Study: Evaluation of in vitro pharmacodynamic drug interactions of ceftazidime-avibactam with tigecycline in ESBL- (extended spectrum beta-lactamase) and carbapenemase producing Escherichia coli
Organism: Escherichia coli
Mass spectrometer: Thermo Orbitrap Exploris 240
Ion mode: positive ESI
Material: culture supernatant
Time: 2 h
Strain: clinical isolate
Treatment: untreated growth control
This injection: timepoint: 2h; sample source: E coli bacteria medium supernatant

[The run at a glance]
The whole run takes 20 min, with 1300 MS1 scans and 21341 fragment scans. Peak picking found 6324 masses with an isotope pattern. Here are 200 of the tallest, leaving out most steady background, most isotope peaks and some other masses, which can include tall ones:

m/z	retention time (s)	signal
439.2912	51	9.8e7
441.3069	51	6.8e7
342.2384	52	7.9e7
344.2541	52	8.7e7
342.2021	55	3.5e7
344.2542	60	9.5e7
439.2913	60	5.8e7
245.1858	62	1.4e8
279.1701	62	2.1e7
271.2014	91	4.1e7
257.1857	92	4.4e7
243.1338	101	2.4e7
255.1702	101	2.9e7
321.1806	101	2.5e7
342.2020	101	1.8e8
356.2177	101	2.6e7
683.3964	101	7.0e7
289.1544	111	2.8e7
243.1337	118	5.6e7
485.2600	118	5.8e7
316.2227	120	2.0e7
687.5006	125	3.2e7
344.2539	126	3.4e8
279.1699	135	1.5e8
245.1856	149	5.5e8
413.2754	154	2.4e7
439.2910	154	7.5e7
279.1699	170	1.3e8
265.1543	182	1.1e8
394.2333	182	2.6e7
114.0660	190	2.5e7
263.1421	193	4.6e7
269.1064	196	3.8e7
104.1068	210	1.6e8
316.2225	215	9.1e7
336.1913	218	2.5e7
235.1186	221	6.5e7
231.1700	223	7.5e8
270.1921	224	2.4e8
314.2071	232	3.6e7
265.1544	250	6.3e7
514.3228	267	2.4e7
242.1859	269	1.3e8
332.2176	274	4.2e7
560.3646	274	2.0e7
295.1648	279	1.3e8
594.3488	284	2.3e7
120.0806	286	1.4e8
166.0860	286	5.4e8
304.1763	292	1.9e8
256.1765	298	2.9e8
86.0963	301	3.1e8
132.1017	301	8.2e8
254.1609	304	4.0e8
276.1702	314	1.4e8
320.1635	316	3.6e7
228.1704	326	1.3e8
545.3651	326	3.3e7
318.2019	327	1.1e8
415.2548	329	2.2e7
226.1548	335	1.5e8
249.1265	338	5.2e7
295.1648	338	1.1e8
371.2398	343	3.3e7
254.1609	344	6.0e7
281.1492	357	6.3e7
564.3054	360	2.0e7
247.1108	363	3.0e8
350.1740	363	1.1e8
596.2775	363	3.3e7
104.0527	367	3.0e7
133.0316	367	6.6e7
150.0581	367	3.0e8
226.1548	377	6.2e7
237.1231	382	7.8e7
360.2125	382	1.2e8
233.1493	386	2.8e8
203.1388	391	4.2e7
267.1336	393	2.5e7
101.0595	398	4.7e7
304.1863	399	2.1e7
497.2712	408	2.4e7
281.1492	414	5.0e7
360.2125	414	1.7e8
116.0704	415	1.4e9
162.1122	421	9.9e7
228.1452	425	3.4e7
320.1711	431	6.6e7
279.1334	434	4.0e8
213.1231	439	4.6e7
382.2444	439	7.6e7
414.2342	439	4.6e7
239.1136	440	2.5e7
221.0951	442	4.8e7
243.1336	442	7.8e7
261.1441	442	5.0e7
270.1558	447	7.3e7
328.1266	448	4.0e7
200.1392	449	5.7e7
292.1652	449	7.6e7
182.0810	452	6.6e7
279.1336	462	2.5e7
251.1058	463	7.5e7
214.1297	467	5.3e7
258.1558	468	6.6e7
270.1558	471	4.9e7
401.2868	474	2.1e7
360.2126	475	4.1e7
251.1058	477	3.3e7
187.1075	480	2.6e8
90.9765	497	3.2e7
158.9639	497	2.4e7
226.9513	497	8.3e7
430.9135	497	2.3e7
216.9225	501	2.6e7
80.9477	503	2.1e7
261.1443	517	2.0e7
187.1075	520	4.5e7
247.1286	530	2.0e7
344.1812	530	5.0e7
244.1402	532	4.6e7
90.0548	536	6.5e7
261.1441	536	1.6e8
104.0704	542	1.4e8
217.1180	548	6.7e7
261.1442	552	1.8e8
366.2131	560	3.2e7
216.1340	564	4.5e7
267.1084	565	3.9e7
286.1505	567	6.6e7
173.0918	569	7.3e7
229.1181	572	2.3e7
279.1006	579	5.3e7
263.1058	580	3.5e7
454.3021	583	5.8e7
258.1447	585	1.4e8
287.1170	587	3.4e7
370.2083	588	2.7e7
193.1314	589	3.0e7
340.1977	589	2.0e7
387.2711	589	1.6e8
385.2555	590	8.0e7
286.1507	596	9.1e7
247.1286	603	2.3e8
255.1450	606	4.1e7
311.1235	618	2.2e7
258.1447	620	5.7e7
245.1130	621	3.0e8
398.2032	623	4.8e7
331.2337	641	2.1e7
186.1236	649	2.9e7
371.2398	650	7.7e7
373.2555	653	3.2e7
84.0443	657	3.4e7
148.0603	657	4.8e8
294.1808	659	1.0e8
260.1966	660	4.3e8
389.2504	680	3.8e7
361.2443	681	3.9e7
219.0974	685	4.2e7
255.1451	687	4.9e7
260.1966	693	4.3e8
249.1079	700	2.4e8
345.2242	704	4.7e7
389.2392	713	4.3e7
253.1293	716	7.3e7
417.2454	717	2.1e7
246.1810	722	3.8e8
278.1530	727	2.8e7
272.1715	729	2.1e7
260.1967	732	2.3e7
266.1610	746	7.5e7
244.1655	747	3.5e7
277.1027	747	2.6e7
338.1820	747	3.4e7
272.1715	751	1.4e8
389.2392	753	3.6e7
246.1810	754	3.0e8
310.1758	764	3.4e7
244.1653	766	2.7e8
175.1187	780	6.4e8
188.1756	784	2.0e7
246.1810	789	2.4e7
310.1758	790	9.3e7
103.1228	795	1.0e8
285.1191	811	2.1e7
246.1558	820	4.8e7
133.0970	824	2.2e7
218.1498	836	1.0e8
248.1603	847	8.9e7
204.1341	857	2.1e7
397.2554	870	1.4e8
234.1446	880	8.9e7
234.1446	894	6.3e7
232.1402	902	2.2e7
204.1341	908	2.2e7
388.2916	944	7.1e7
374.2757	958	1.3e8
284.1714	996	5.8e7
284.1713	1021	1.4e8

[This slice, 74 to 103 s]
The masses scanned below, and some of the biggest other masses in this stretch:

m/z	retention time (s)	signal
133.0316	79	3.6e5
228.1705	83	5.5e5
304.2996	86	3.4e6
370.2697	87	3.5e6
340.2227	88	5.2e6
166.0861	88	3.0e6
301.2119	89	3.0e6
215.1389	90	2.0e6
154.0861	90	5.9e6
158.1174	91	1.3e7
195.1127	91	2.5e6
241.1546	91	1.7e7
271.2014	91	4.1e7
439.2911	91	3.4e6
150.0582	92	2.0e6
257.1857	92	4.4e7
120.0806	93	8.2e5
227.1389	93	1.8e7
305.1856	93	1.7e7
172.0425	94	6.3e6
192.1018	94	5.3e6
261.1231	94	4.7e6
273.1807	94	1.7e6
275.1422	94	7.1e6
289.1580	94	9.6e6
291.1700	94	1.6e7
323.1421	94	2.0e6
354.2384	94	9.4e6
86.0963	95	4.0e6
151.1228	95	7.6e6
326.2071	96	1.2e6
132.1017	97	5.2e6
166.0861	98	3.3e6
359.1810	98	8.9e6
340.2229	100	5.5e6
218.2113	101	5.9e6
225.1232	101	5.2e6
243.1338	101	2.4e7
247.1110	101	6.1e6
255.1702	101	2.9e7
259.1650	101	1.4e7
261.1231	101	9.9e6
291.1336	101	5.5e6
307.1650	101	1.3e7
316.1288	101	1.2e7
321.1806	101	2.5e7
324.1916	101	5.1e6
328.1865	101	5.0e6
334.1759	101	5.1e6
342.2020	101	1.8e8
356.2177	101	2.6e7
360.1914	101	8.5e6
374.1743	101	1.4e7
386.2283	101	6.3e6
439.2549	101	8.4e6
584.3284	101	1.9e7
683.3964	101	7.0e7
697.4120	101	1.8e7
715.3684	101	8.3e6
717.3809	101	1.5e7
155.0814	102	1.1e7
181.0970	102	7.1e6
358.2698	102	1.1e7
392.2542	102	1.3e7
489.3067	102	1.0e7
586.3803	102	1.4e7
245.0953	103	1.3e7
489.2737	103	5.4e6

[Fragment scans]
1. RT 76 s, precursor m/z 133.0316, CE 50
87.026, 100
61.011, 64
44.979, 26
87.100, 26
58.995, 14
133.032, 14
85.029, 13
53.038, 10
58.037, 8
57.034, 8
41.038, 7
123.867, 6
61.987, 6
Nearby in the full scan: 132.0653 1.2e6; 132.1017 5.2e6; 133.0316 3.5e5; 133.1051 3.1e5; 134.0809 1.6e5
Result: Likely formula C5H8O2S ([M+H]+, ion C5H9O2S+). The spectrum may be mixed.
Peaks:
133.032 precursor
87.026 C4H7S+ (loss of CH2O2)
85.029 C4H5O2+ (loss of CH4S)
61.011 C2H5S+ (loss of C3H4O2)
58.995 C2H3S+ (loss of C3H6O2)
57.034 C3H5O+ (loss of C2H4OS)
53.038 C4H5+ (loss of CH4O2S)
44.979 CHS+ (loss of C4H8O2)
41.038 C3H5+ (loss of C2H4O2S)
Chance of each structure for C5H8O2S [M+H]+:
3-methylsulfanyloxolan-2-one, CSC1CCOC1=O: 19%
other: 81%

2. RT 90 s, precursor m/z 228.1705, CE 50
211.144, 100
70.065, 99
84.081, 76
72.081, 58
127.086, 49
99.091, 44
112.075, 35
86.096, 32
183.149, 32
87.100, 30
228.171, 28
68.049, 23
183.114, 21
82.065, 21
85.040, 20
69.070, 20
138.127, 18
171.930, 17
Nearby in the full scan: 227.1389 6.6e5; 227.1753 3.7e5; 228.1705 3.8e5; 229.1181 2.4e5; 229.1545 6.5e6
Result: The ion is C11H22N3O2+.
Peaks:
228.171 precursor
211.144 C11H19N2O2+ (loss of NH3)
183.149 C10H19N2O+ (loss of CH3NO)
138.127 C9H16N+ (loss of C2H6N2O2)
127.086 C6H11N2O+ (loss of C5H11NO)
112.075 C6H10NO+ (loss of C5H12N2O)
99.091 C5H11N2+ (loss of C6H11NO2)
86.096 C5H12N+ (loss of C6H10N2O2)
85.040 C3H5N2O+ (loss of C8H17NO)
84.081 C5H10N+ (loss of C6H12N2O2)
82.065 C5H8N+ (loss of C6H14N2O2)
72.081 C4H10N+ (loss of C7H12N2O2)
70.065 C4H8N+ (loss of C7H14N2O2)
69.070 C5H9+ (loss of C6H13N3O2)
68.049 C4H6N+ (loss of C7H16N2O2)
Chance of each structure for C11H21N3O2 [M+H]+:
CC(C)CC1NC(=O)C(CCCN)NC1=O (in silico): 7%
3-(4-aminobutyl)-6-propan-2-ylpiperazine-2,5-dione, CC(C)C1NC(=O)C(CCCCN)NC1=O (in silico): 4%
other: 89%

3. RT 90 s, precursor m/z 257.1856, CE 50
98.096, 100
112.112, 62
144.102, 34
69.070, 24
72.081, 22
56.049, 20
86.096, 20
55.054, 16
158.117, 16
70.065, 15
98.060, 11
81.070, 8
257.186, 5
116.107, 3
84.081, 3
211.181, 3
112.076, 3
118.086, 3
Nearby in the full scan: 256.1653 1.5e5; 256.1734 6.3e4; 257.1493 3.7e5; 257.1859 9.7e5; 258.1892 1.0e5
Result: Likely formula C13H24N2O3 ([M+H]+, ion C13H25N2O3+). Likely class: Carboxylic acids and derivatives.
Peaks:
257.186 precursor
158.117 C8H16NO2+ (loss of C5H9NO)
144.102 C7H14NO2+ (loss of C6H11NO)
112.112 C7H14N+ (loss of C6H11NO3)
98.096 C6H12N+ (loss of C7H13NO3)
98.060 C5H8NO+ (loss of C8H17NO2)
86.096 C5H12N+ (loss of C8H13NO3)
81.070 C6H9+ (loss of C7H16N2O3)
72.081 C4H10N+ (loss of C9H15NO3)
70.065 C4H8N+ (loss of C9H17NO3)
69.070 C5H9+ (loss of C8H16N2O3)
56.049 C3H6N+
55.054 C4H7+

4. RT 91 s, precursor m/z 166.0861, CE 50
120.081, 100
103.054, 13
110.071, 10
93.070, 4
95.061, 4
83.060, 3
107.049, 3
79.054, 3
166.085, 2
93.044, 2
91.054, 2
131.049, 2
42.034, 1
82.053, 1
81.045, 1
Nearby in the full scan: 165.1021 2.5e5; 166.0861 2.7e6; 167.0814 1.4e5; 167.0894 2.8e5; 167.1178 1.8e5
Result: The ion is C9H12NO2+. Likely class: Carboxylic acids and derivatives. May be an in-source fragment.
Peaks:
166.085 precursor
120.081 C8H10N+ (loss of CH2O2)
103.054 C8H7+ (loss of CH5NO2)

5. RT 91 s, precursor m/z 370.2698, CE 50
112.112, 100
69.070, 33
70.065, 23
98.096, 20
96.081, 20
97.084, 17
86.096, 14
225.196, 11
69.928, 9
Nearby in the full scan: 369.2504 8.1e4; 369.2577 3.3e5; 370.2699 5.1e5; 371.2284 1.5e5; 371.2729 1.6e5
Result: Likely formula C19H35N3O4 ([M+H]+, ion C19H36N3O4+).
Peaks:
225.196 C13H25N2O+ (loss of C6H11NO3)
112.112 C7H14N+
98.096 C6H12N+
96.081 C6H10N+
86.096 C5H12N+
70.065 C4H8N+
69.070 C5H9+

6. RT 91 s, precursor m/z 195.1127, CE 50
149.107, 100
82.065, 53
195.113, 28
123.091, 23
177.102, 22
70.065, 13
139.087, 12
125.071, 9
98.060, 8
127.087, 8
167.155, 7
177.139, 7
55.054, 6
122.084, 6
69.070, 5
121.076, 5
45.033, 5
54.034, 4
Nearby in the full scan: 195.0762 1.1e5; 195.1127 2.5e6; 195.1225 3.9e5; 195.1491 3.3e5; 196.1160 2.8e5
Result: Likely formula C10H14N2O2 ([M+H]+, ion C10H15N2O2+).
Peaks:
195.113 precursor
177.102 C10H13N2O+ (loss of H2O)
149.107 C9H13N2+ (loss of CH2O2)
139.087 C7H11N2O+ (loss of C3H4O)
127.087 C6H11N2O+ (loss of C4H4O)
125.071 C6H9N2O+ (loss of C4H6O)
123.091 C7H11N2+ (loss of C3H4O2)
121.076 C7H9N2+ (loss of C3H6O2)
98.060 C5H8NO+ (loss of C5H7NO)
82.065 C5H8N+ (loss of C5H7NO2)
70.065 C4H8N+ (loss of C6H7NO2)
69.070 C5H9+ (loss of C5H6N2O2)
55.054 C4H7+ (loss of C6H8N2O2)
54.034 C3H4N+ (loss of C7H11NO2)
45.033 C2H5O+ (loss of C8H10N2O)

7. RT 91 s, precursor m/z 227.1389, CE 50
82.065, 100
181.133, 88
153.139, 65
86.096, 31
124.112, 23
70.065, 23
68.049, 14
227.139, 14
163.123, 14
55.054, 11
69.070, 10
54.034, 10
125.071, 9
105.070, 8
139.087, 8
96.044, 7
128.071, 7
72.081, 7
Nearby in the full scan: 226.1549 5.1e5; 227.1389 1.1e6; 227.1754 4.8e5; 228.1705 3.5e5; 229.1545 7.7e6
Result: Likely formula C11H18N2O3 ([M+H]+, ion C11H19N2O3+).
Peaks:
227.139 precursor
181.133 C10H17N2O+ (loss of CH2O2)
163.123 C10H15N2+ (loss of CH2O2 + H2O)
153.139 C9H17N2+ (loss of C2H2O3)
139.087 C7H11N2O+ (loss of C4H8O2)
128.071 C6H10NO2+ (loss of C5H9NO)
125.071 C6H9N2O+ (loss of C5H10O2)
124.112 C8H14N+ (loss of C3H5NO3)
105.070 C8H9+ (loss of C3H10N2O3)
96.044 C5H6NO+ (loss of C6H13NO2)
86.096 C5H12N+ (loss of C6H7NO3)
82.065 C5H8N+ (loss of C6H11NO3)
72.081 C4H10N+ (loss of C7H9NO3)
70.065 C4H8N+ (loss of C7H11NO3)
69.070 C5H9+ (loss of C6H10N2O3)
68.049 C4H6N+ (loss of C7H13NO3)
55.054 C4H7+ (loss of C7H12N2O3)
54.034 C3H4N+ (loss of C8H15NO3)
Chance of each structure for C11H18N2O3 [M+H]+:
CC(C)C(NC(=O)C1=NCCCC1)C(=O)O (in silico): 17%
other: 83%

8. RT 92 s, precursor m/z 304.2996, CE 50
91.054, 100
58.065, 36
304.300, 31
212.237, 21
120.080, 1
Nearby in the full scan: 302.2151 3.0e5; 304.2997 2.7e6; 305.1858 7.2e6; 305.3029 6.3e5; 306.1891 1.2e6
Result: [M]+ of C21H38N: Benzododecinium, CCCCCCCCCCCC[N+](C)(C)Cc1ccccc1, or an isomer much like it. Likely class: Benzene and substituted derivatives.
Peaks:
304.300 precursor
212.237 C14H30N+ (loss of C7H8)
91.054 C7H7+
58.065 C3H8N+

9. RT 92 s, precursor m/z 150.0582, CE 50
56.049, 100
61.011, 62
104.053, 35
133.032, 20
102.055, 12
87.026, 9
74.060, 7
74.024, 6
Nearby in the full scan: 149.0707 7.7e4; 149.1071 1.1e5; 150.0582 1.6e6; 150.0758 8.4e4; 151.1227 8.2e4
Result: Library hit: Methionine; C5H11NO2S; [M+H]+; CSCCC(N)C(=O)O. A positional isomer or stereoisomer could give the same spectrum. Belongs to Organic acids and derivatives / Carboxylic acids and derivatives.
Peaks:
133.032 C5H9O2S+ (loss of NH3)
104.053 C4H10NS+ (loss of CH2O2)
102.055 C4H8NO2+ (loss of CH4S)
87.026 C4H7S+ (loss of CH5NO2)
74.060 C3H8NO+ (loss of C2H4OS)
74.024 C2H4NO2+ (loss of C3H8S)
61.011 C2H5S+ (loss of C3H7NO2)
56.049 C3H6N+ (loss of C2H6O2S)

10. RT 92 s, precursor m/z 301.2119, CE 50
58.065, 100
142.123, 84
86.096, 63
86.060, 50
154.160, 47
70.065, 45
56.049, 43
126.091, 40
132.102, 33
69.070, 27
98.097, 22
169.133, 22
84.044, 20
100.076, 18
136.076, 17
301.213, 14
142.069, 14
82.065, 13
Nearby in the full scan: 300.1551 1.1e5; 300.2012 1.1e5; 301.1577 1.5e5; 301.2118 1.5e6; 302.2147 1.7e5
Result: Likely formula C15H28N2O4 ([M+H]+, ion C15H29N2O4+). Likely class: Carboxylic acids and derivatives.
Peaks:
301.213 precursor
169.133 C9H17N2O+ (loss of C6H12O3)
154.160 C10H20N+ (loss of C5H9NO4)
142.123 C8H16NO+ (loss of C7H13NO3)
136.076 C8H10NO+
132.102 C6H14NO2+ (loss of C9H15NO2)
126.091 C7H12NO+ (loss of C8H17NO3)
100.076 C5H10NO+
98.097 C6H12N+
86.096 C5H12N+
86.060 C4H8NO+
84.044 C4H6NO+
82.065 C5H8N+
70.065 C4H8N+
69.070 C5H9+
58.065 C3H8N+
56.049 C3H6N+

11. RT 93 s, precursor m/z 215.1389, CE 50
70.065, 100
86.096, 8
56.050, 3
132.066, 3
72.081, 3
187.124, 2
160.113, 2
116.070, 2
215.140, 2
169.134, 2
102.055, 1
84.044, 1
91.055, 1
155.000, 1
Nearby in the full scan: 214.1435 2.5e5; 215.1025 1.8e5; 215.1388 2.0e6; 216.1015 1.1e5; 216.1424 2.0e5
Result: Formula C10H18N2O3, ion [M+H]+. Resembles H-Pro-Val-OH (CC(C)C(NC(=O)C1CCCN1)C(=O)O) but not peak for peak; possibly an isomer. Belongs to Carboxylic acids and derivatives.
Peaks:
215.140 precursor
169.134 C9H17N2O+ (loss of CH2O2)
116.070 C5H10NO2+ (loss of C5H9NO)
86.096 C5H12N+ (loss of C5H7NO3)
84.044 C4H6NO+ (loss of C6H13NO2)
72.081 C4H10N+ (loss of C6H9NO3)
70.065 C4H8N+ (loss of C6H11NO3)

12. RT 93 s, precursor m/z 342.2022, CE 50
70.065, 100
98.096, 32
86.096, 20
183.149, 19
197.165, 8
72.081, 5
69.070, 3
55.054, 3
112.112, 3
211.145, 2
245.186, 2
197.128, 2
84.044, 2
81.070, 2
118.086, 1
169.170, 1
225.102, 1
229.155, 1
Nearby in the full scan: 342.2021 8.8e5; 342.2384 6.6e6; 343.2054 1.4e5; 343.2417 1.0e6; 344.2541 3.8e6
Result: Likely formula C16H27N3O5 ([M+H]+, ion C16H28N3O5+).
Peaks:
197.165 C11H21N2O+ (loss of C5H7NO4)
183.149 C10H19N2O+ (loss of C6H9NO4)
98.096 C6H12N+
86.096 C5H12N+
72.081 C4H10N+
70.065 C4H8N+

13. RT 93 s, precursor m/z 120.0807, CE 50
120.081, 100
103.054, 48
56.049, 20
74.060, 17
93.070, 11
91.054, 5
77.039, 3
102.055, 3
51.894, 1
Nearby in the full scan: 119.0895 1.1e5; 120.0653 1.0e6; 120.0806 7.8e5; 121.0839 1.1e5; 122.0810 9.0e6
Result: The ion is C8H10N+. May be an in-source fragment.
Peaks:
120.081 precursor
103.054 C8H7+ (loss of NH3)
93.070 C7H9+ (loss of HCN)
91.054 C7H7+ (loss of CH3N)
77.039 C6H5+ (loss of C2H5N)
56.049 C3H6N+ (loss of C5H4)

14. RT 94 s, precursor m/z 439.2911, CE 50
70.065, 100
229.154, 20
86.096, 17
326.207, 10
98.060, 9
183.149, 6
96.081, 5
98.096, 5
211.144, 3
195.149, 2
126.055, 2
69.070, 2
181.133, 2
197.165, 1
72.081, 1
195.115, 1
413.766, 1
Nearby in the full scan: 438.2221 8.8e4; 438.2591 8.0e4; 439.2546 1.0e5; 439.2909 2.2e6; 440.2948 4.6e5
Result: Likely formula C22H38N4O5 ([M+H]+, ion C22H39N4O5+). Likely class: Polypeptides.
Peaks:
326.207 C16H28N3O4+ (loss of C6H11NO)
229.154 C11H21N2O3+
183.149 C10H19N2O+
98.096 C6H12N+
98.060 C5H8NO+
96.081 C6H10N+
86.096 C5H12N+
70.065 C4H8N+
Chance of each structure for C22H38N4O5 [M+H]+:
CC(C)CC(N)C(=O)N1CCCC1C(=O)N1CCCC1C(=O)NC(CC(C)C)C(=O)O: 4%
CCC(C)C(NC(=O)C1CCCN1C(=O)C1CCCN1C(=O)C(N)CC(C)C)C(=O)O (in silico): 4%
CCC(C)C(N)C(=O)N1CCCC1C(=O)N1CCCC1C(=O)NC(C(=O)O)C(C)CC (in silico): 3%
CCC(C)C(N)C(=O)N1CCCC1C(=O)N1CCCC1C(=O)NC(CC(C)C)C(=O)O (in silico): 3%
other: 86%

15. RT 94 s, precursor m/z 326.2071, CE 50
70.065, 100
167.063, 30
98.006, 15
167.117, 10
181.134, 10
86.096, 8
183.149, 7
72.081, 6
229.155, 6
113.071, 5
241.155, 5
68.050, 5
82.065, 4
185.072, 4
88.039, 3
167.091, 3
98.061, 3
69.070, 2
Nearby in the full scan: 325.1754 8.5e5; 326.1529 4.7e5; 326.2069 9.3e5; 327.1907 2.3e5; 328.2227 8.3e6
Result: Likely formula C16H27N3O4 ([M+H]+, ion C16H28N3O4+).
Peaks:
241.155 C12H21N2O3+ (loss of C4H7NO)
229.155 C11H21N2O3+ (loss of C5H7NO)
183.149 C10H19N2O+ (loss of C6H9NO3)
181.134 C10H17N2O+ (loss of C6H11NO3)
167.117 C9H15N2O+ (loss of C7H13NO3)
113.071 C5H9N2O+
86.096 C5H12N+
82.065 C5H8N+
72.081 C4H10N+
70.065 C4H8N+
68.050 C4H6N+

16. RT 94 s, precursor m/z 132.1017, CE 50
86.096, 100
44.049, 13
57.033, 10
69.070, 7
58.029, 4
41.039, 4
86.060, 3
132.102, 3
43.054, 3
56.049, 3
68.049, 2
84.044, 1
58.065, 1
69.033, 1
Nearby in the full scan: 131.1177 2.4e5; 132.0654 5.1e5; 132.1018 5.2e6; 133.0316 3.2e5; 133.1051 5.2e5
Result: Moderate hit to Leucine, CC(C)CC(N)C(=O)O; C6H13NO2 as [M+H]+. The formula is firmer than the structure. The isomer Norleucine (CCCCC(N)C(=O)O) fits about as well.
Peaks:
132.102 precursor
86.096 C5H12N+ (loss of CH2O2)
69.070 C5H9+ (loss of CH5NO2)
44.049 C2H6N+ (loss of C4H8O2)
43.054 C3H7+ (loss of C3H7NO2)
41.039 C3H5+ (loss of C3H9NO2)

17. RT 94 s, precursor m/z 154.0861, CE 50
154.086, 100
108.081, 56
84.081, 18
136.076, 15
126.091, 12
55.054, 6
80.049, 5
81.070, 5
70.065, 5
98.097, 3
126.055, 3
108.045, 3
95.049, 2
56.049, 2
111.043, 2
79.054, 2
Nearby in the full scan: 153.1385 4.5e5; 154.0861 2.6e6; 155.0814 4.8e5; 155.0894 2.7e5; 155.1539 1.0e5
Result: The ion is C8H12NO2+.
Peaks:
154.086 precursor
136.076 C8H10NO+ (loss of H2O)
126.091 C7H12NO+ (loss of CO)
126.055 C6H8NO2+ (loss of C2H4)
108.081 C7H10N+ (loss of CH2O2)
108.045 C6H6NO+ (loss of C2H6O)
98.097 C6H12N+ (loss of C2O2)
95.049 C6H7O+ (loss of C2H5NO)
84.081 C5H10N+ (loss of C3H2O2)
81.070 C6H9+ (loss of C2H3NO2)
80.049 C5H6N+ (loss of C3H6O2)
70.065 C4H8N+ (loss of C4H4O2)
55.054 C4H7+ (loss of C4H5NO2)
Chance of each structure for C8H11NO2 [M+H]+:
3-pyrrolidin-1-yl-2H-furan-5-one, O=C1C=C(N2CCCC2)CO1: 13%
other: 87%

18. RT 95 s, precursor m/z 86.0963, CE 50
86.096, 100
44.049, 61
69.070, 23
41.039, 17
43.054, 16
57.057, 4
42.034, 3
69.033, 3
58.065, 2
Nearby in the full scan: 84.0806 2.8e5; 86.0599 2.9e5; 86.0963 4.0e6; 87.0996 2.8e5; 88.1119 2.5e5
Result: The ion is C5H12N+. May be an in-source fragment.
Peaks:
86.096 precursor
69.070 C5H9+ (loss of NH3)
44.049 C2H6N+ (loss of C3H6)
43.054 C3H7+ (loss of C2H5N)
42.034 C2H4N+ (loss of C3H8)
41.039 C3H5+ (loss of C2H7N)

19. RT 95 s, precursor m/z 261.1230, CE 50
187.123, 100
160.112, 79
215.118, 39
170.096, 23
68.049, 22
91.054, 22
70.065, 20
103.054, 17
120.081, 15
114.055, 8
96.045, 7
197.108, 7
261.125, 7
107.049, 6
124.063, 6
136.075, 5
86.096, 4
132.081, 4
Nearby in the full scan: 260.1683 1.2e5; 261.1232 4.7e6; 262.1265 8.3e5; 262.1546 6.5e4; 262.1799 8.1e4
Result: The ion is C14H17N2O3+. Likely class: Carboxylic acids and derivatives.
Peaks:
261.125 precursor
215.118 C13H15N2O+ (loss of CH2O2)
197.108 C13H13N2+ (loss of CH2O2 + H2O)
187.123 C12H15N2+ (loss of C2H2O3)
170.096 C12H12N+ (loss of C2H5NO3)
160.112 C11H14N+ (loss of C3H3NO3)
136.075 C8H10NO+ (loss of C6H7NO2)
120.081 C8H10N+ (loss of C6H7NO3)
114.055 C5H8NO2+ (loss of C9H9NO)
107.049 C7H7O+ (loss of C7H10N2O2)
103.054 C8H7+ (loss of C6H10N2O3)
96.045 C5H6NO+ (loss of C9H11NO2)
91.054 C7H7+ (loss of C7H10N2O3)
86.096 C5H12N+ (loss of C9H5NO3)
70.065 C4H8N+ (loss of C10H9NO3)
68.049 C4H6N+ (loss of C10H11NO3)
Chance of each structure for C14H16N2O3 [M+H]+:
cyclo(-L-Phe-D-6-Hyp), O=C1C(Cc2ccccc2)N=C(O)C2(O)CCCN12: 14%
cyclo(Phe-4-Hyp), O=C1C(Cc2ccccc2)N=C(O)C2CC(O)CN12: 6%
3S-hydroxylcyclo(S-Pro-S-Phe), O=C1NC(Cc2ccccc2)C(=O)N2C(O)CCC12: 6%
other: 74%

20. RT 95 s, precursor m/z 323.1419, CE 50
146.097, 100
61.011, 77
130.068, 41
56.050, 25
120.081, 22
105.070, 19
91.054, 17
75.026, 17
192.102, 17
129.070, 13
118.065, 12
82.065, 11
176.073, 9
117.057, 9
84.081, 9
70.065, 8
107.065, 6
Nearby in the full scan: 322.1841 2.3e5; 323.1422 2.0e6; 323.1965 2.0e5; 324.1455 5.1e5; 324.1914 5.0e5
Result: Likely formula C16H22N2O3S ([M+H]+, ion C16H23N2O3S+). Likely class: Carboxylic acids and derivatives.
Peaks:
192.102 C11H14NO2+ (loss of C5H9NOS)
176.073 C7H14NO2S+ (loss of C9H9NO)
146.097 C10H12N+ (loss of C6H11NO3S)
130.068 C6H12NS+ (loss of C10H11NO3)
129.070 C10H9+ (loss of C6H14N2O3S)
120.081 C8H10N+
118.065 C8H8N+
107.065 C3H11N2S+
105.070 C8H9+
91.054 C7H7+
84.081 C5H10N+
82.065 C5H8N+
75.026 C3H7S+
70.065 C4H8N+
61.011 C2H5S+
56.050 C3H6N+

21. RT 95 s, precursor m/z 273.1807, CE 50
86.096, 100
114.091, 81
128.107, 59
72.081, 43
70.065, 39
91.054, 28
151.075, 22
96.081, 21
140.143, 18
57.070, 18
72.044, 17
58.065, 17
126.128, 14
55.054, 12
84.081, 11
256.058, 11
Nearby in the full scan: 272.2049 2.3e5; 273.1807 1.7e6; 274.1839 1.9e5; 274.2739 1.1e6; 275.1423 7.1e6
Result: Likely formula C13H24N2O4 ([M+H]+, ion C13H25N2O4+). Likely class: Carboxylic acids and derivatives.
Peaks:
140.143 C9H18N+ (loss of C4H7NO4)
128.107 C7H14NO+ (loss of C6H11NO3)
126.128 C8H16N+ (loss of C5H9NO4)
114.091 C6H12NO+ (loss of C7H13NO3)
96.081 C6H10N+ (loss of C7H15NO4)
91.054 C7H7+
86.096 C5H12N+ (loss of C8H13NO4)
84.081 C5H10N+ (loss of C8H15NO4)
72.081 C4H10N+
72.044 C3H6NO+
70.065 C4H8N+
58.065 C3H8N+
57.070 C4H9+
55.054 C4H7+

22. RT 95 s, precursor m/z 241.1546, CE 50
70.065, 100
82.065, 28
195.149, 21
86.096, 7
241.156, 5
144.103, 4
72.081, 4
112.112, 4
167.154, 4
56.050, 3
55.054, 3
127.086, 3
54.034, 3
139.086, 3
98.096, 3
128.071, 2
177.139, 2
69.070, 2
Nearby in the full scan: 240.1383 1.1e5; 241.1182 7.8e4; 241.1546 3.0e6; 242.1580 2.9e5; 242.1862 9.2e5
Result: Likely formula C12H20N2O3 ([M+H]+, ion C12H21N2O3+). Likely class: Carboxylic acids and derivatives.
Peaks:
241.156 precursor
195.149 C11H19N2O+ (loss of CH2O2)
144.103 C7H14NO2+ (loss of C5H7NO)
86.096 C5H12N+ (loss of C7H9NO3)
82.065 C5H8N+ (loss of C7H13NO3)
72.081 C4H10N+ (loss of C8H11NO3)
70.065 C4H8N+ (loss of C8H13NO3)
Chance of each structure for C12H20N2O3 [M+H]+:
CCC(C)C(NC(=O)C1=NCCCC1)C(=O)O (in silico): 11%
CC(C)CC(NC(=O)C1=NCCCC1)C(=O)O (in silico): 3%
other: 86%

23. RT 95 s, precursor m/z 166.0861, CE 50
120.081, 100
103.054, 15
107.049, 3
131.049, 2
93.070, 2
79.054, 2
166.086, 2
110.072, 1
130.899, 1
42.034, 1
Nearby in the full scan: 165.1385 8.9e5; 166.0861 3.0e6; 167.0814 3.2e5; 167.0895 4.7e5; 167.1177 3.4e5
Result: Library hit: Phenylalanine; C9H11NO2; [M+H]+; OC(=O)C(N)Cc1ccccc1. (Organic acids and derivatives / Carboxylic acids and derivatives).
Peaks:
166.086 precursor
131.049 C9H7O+ (loss of H2O + NH3)
120.081 C8H10N+ (loss of CH2O2)
107.049 C7H7O+ (loss of C2H5NO)
103.054 C8H7+ (loss of CH5NO2)
93.070 C7H9+ (loss of C2H3NO2)
79.054 C6H7+ (loss of C3H5NO2)

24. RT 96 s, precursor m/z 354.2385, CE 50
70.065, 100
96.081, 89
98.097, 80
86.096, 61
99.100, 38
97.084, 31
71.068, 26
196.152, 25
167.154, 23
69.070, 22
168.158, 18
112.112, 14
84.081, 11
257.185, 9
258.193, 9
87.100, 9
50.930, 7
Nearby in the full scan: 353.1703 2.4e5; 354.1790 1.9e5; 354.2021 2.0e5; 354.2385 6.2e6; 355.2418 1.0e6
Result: Likely formula C18H31N3O4 ([M+H]+, ion C18H32N3O4+).
Peaks:
257.185 C13H25N2O3+ (loss of C5H7NO)
167.154 C10H19N2+ (loss of C8H13NO4)
112.112 C7H14N+
98.097 C6H12N+
96.081 C6H10N+
86.096 C5H12N+
84.081 C5H10N+
70.065 C4H8N+
69.070 C5H9+

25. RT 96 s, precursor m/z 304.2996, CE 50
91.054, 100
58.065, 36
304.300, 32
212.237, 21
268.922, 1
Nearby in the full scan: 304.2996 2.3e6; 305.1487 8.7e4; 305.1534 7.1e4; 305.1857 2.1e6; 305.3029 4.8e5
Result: [M]+ of C21H38N: Benzododecinium, CCCCCCCCCCCC[N+](C)(C)Cc1ccccc1, or an isomer much like it. Likely class: Benzene and substituted derivatives.
Peaks:
304.300 precursor
212.237 C14H30N+ (loss of C7H8)
91.054 C7H7+
58.065 C3H8N+

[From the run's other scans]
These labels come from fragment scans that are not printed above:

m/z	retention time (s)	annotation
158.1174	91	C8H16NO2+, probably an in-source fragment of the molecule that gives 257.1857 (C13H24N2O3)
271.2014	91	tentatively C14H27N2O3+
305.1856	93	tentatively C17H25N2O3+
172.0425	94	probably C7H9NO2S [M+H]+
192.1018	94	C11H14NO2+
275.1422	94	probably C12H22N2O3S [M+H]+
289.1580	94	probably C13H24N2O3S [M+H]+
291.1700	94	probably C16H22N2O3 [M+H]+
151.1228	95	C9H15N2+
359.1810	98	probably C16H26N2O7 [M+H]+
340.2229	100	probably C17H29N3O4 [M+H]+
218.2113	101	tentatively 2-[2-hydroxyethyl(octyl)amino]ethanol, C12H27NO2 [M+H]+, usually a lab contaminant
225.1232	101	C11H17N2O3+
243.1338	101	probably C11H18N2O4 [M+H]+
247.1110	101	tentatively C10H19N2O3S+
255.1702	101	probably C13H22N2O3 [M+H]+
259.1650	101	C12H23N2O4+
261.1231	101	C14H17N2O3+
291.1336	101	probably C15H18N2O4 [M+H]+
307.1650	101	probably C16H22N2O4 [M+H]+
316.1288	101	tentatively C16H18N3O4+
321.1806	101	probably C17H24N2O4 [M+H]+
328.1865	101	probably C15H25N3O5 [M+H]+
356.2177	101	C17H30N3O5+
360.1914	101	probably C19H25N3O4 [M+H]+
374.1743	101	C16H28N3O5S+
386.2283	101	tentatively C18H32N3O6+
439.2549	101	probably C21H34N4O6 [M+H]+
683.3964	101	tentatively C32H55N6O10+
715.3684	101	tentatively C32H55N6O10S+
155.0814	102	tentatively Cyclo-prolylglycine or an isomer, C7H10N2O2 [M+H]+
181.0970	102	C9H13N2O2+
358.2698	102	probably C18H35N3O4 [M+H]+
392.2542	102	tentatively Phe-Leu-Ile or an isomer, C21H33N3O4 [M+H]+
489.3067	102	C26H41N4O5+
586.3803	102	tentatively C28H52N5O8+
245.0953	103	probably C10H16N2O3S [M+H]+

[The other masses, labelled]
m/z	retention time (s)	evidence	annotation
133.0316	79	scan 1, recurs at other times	probably C5H8O2S [M+H]+ (the spectrum may be mixed) (perhaps background, or a peak's tail)
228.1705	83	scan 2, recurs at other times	C11H22N3O2+ (perhaps background, or a peak's tail)
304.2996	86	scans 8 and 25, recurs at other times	Benzododecinium or an isomer, C21H38N [M]+, usually a lab contaminant (perhaps background, or a peak's tail)
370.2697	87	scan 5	probably C19H35N3O4 [M+H]+
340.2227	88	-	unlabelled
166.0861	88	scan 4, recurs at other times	C9H12NO2+ (perhaps background, or a peak's tail)
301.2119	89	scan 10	probably C15H28N2O4 [M+H]+
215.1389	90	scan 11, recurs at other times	tentatively H-Pro-Val-OH or an isomer, C10H18N2O3 [M+H]+ (perhaps background, or a peak's tail)
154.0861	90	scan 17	C8H12NO2+
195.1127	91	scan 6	probably C10H14N2O2 [M+H]+
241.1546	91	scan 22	probably C12H20N2O3 [M+H]+
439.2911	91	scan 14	probably C22H38N4O5 [M+H]+
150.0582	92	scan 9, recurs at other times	putatively Methionine, C5H11NO2S [M+H]+ (perhaps background, or a peak's tail)
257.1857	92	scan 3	probably C13H24N2O3 [M+H]+
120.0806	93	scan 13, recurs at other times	C8H10N+ (perhaps background, or a peak's tail)
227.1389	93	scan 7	probably C11H18N2O3 [M+H]+
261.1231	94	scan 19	C14H17N2O3+
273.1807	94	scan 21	probably C13H24N2O4 [M+H]+
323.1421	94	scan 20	probably C16H22N2O3S [M+H]+
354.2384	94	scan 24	probably C18H31N3O4 [M+H]+
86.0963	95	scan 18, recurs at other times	C5H12N+ (perhaps background, or a peak's tail)
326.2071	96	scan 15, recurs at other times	probably C16H27N3O4 [M+H]+ (perhaps background, or a peak's tail)
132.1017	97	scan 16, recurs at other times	tentatively Leucine or an isomer, C6H13NO2 [M+H]+ (perhaps background, or a peak's tail)
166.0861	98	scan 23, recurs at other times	putatively Phenylalanine, C9H11NO2 [M+H]+ (perhaps background, or a peak's tail)
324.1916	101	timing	probably [M+H-H2O]+ of the molecule that gives 342.2020 (C16H27N3O5)
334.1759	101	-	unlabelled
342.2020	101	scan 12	probably C16H27N3O5 [M+H]+
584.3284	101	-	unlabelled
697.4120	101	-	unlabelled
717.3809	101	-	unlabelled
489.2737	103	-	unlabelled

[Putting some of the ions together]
- At 92 s, 2 masses probably come from one molecule, C13H24N2O3: 257.1857 [M+H]+ and 158.1174 fragment.
- At 101 s, 2 masses probably come from one molecule, C16H27N3O5: 342.2020 [M+H]+ and 324.1916 [M+H-H2O]+.